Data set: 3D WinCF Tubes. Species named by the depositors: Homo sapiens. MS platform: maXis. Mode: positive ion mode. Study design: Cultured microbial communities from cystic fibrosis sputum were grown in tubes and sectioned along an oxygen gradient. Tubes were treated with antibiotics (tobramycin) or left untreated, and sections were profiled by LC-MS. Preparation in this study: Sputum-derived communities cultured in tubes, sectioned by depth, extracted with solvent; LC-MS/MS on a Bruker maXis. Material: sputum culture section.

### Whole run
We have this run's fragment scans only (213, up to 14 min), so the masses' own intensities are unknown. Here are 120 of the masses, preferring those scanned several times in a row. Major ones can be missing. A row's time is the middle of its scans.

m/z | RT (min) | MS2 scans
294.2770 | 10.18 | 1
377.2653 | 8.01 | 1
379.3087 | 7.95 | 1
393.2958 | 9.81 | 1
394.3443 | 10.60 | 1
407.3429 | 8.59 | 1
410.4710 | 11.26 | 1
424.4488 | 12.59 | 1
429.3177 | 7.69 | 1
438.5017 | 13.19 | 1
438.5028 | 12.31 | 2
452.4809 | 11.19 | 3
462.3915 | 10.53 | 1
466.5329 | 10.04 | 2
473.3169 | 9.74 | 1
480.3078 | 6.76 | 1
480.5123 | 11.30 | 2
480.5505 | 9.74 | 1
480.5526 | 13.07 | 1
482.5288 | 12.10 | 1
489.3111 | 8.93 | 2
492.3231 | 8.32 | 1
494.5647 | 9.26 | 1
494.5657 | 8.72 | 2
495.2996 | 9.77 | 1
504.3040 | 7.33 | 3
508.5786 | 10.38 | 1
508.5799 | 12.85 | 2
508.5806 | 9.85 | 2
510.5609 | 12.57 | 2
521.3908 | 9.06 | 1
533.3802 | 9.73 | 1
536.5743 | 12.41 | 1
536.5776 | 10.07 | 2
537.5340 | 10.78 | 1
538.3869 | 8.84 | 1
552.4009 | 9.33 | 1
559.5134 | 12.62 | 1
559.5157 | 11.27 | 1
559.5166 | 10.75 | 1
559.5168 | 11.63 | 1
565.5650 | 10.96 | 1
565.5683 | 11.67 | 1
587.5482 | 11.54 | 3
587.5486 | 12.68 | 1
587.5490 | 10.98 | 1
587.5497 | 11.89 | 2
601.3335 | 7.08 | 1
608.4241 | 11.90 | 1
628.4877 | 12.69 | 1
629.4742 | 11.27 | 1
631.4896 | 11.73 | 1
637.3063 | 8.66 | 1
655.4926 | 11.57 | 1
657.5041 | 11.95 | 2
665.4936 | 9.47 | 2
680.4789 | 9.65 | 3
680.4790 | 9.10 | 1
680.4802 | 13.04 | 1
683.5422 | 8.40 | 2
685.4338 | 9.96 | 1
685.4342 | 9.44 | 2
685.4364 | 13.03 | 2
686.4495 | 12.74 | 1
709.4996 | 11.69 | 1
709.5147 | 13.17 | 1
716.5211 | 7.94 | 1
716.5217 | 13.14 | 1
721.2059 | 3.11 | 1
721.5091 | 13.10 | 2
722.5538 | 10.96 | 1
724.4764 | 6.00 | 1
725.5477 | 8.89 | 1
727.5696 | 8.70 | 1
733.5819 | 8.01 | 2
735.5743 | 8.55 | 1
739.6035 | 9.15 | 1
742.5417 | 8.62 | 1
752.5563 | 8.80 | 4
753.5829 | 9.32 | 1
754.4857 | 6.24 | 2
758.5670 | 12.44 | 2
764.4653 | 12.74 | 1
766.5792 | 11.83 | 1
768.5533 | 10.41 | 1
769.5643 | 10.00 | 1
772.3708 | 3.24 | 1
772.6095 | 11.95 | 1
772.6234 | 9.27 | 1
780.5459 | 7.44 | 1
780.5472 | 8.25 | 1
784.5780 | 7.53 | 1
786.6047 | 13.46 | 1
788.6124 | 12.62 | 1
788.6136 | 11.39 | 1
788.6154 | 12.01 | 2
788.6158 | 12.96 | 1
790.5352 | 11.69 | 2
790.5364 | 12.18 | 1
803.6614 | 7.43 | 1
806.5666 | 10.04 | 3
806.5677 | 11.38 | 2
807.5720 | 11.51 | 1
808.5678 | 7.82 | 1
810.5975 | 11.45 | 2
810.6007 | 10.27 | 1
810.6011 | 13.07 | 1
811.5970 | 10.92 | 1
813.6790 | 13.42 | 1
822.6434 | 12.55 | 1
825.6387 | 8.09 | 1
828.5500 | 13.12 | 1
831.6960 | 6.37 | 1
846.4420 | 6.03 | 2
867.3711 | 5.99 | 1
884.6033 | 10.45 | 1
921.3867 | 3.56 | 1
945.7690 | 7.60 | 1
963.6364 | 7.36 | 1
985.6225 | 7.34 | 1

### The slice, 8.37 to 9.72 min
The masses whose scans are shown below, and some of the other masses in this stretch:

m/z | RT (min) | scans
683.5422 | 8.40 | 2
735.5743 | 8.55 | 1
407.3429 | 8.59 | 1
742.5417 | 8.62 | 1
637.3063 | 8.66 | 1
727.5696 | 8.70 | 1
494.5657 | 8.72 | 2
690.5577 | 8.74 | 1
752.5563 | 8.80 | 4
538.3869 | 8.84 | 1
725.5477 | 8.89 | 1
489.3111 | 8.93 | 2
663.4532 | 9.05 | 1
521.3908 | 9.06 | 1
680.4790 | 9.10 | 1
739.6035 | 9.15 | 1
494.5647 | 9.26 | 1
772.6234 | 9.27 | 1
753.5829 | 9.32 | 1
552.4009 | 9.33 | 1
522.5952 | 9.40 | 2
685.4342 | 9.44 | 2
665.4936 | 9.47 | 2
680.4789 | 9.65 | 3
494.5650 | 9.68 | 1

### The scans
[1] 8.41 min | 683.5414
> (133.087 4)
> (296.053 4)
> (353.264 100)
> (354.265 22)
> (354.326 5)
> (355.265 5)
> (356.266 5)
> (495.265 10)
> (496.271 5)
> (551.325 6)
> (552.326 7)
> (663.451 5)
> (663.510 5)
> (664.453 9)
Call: Ion formula C38H76NaO8+; adduct and structure open. This scan alone may not settle the call.
Annotated peaks: 355.265: C24H35O2+ | 353.264: C19H38NaO4+

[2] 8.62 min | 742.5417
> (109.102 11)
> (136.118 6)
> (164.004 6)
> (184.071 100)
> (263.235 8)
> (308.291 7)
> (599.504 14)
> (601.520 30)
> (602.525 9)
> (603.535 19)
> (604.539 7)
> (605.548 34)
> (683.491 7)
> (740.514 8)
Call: Best ion formula, uncertain: C41H77NO8P+.
Annotated peaks: 605.548: C39H73O4+ | 603.535: C39H71O4+ | 601.520: C39H69O4+ | 599.504: C39H67O4+ | 308.291: C20H38NO+ | 263.235: C18H31O+ | 109.102: C8H13+

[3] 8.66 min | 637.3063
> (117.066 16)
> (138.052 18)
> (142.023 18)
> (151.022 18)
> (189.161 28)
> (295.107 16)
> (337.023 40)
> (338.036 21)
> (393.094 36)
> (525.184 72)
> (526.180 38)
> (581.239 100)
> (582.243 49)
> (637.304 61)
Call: Neutral losses: C4H8 to 581.239.

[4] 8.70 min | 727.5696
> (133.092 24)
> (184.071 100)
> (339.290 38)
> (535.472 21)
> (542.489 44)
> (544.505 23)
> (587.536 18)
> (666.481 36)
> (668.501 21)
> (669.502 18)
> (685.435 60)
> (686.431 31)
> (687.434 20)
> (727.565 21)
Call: Tentatively the lipid SM 36:3;O2 (C41H79N2O6P, [M+H]+). This scan alone may not settle the call.
Annotated peaks: 727.565: precursor | 668.501: C38H71NO6P+ (loss of C3H9N) | 544.505: C36H66NO2+ | 542.489: C36H64NO2+

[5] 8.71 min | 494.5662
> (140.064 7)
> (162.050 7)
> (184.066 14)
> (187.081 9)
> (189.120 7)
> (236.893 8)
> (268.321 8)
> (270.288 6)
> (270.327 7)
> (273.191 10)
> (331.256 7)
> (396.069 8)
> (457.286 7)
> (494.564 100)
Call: Best ion formula, uncertain: C34H72N+. This scan alone may not settle the call.

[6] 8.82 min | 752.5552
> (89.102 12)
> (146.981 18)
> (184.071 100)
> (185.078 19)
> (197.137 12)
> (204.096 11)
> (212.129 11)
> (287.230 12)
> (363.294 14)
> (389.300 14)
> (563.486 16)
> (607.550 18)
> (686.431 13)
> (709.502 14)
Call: Best ion formula, uncertain: C43H79NO7P+.

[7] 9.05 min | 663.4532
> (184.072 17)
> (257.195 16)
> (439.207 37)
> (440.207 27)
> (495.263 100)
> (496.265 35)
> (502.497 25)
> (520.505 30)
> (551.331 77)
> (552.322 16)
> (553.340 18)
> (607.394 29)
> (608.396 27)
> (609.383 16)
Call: [M+H]+ of C42H63O4P; a weak lead is Tris(2,4-di-tert-butylphenyl)phosphate, CC(C)(C)c1ccc(OP(=O)(Oc2ccc(C(C)(C)C)cc2C(C)(C)C)Oc2ccc(C(C)(C)C)cc2C(C)(C)C)c(C(C)(C)C)c1 or something close to it.

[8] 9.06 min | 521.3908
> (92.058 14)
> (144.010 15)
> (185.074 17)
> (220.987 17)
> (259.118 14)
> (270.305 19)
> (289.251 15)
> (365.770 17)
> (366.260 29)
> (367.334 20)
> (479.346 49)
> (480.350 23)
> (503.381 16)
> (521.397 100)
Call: Neutral losses: H2O to 503.381, C3H6 to 479.346.

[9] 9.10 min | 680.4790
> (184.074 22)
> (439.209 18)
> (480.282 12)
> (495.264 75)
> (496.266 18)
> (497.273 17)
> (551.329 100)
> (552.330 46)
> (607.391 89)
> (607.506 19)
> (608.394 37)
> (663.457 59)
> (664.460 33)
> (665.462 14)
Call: Comes out with scan 7, and together they fit one molecule, C42H63O4P, as [M+H]+ there and [M+NH4]+ here. That would make the ion C42H67NO4P+.
Annotated peaks: 663.457: C42H64O4P+ (loss of NH3) | 607.391: C38H56O4P+ (loss of C4H11N) | 551.329: C34H48O4P+ | 495.264: C30H40O4P+

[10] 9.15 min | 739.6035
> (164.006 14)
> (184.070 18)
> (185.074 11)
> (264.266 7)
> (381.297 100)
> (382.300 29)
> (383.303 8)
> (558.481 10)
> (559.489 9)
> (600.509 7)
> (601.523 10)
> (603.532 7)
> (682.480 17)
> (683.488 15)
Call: Ion formula C42H84NaO8+; adduct and structure open. This scan alone may not settle the call.
Annotated peaks: 559.489: C33H67O6+

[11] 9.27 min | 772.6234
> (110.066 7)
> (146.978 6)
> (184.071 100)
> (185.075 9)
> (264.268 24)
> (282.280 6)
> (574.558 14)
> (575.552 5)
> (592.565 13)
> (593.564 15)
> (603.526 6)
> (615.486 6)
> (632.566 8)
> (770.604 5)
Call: Likely the lipid PC O-36:2 (C44H86NO7P, [M+H]+).
Annotated peaks: 593.564: C42H73O+ | 592.565: C38H74NO3+ | 282.280: C18H36NO+ | 264.268: C18H34N+

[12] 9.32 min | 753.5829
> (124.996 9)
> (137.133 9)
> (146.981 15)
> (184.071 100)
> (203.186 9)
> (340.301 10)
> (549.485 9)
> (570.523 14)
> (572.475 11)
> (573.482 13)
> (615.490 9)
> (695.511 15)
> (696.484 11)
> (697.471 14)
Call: Best ion formula, uncertain: C43H82N2O6P+. This scan alone may not settle the call.
Annotated peaks: 695.511: C39H72N2O6P+ (loss of C4H10) | 570.523: C38H68NO2+ | 340.301: C24H38N+ | 137.133: C10H17+ | 124.996: C4HN2O3+

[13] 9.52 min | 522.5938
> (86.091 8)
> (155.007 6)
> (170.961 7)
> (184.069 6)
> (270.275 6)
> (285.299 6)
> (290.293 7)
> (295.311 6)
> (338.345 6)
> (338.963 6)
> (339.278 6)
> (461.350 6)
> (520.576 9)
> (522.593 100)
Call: Best ion formula, uncertain: C36H76N+. This scan alone may not settle the call.

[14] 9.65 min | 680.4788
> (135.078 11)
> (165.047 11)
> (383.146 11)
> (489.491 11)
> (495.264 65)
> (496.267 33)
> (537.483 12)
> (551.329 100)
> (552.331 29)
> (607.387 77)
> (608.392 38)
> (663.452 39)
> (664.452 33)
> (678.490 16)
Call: Best ion formula, uncertain: C42H67NO4P+.
Annotated peaks: 664.452: C41H63NO4P+ (loss of CH4) | 663.452: C42H64O4P+ (loss of NH3) | 607.387: C38H56O4P+ (loss of C4H11N) | 551.329: C34H48O4P+ | 495.264: C30H40O4P+

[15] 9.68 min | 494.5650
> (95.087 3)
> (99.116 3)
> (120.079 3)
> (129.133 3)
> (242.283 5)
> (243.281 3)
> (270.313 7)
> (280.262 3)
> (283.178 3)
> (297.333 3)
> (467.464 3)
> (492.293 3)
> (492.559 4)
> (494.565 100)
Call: Best ion formula, uncertain: C34H72N+.

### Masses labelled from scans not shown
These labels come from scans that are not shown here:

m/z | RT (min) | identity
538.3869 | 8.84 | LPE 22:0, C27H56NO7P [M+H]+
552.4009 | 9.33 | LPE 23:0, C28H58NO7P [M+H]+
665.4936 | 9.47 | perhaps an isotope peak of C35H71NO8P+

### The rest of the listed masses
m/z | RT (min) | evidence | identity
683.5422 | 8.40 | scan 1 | probably C38H76NaO8+
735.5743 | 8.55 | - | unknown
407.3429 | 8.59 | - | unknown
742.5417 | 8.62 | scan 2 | tentatively C41H77NO8P+
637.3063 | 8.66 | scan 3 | unknown
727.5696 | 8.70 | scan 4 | tentatively SM 36:3;O2, C41H79N2O6P [M+H]+
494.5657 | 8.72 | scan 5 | tentatively C34H72N+
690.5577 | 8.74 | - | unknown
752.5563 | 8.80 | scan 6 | tentatively C43H79NO7P+
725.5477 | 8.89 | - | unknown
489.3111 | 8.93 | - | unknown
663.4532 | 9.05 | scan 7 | tentatively Tris(2,4-di-tert-butylphenyl)phosphate or an isomer, C42H63O4P [M+H]+, usually a lab contaminant
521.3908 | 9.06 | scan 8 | unknown
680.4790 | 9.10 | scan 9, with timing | probably [M+NH4]+ of the molecule that gives 663.4532 (tentatively Tris(2,4-di-tert-butylphenyl)phosphate or an isomer), usually a lab contaminant
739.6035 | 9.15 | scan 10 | probably C42H84NaO8+
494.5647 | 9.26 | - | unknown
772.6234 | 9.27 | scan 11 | likely PC O-36:2, C44H86NO7P [M+H]+
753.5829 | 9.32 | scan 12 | tentatively C43H82N2O6P+
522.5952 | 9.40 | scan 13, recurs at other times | tentatively C36H76N+ (perhaps background, or a peak's tail)
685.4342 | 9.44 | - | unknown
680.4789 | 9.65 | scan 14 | tentatively C42H67NO4P+
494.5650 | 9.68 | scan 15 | tentatively C34H72N+

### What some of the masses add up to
- At 9.05 min, 2 masses probably come from one molecule, tentatively Tris(2,4-di-tert-butylphenyl)phosphate or an isomer (C42H63O4P), usually a lab contaminant: 663.4532 [M+H]+ and 680.4790 [M+NH4]+.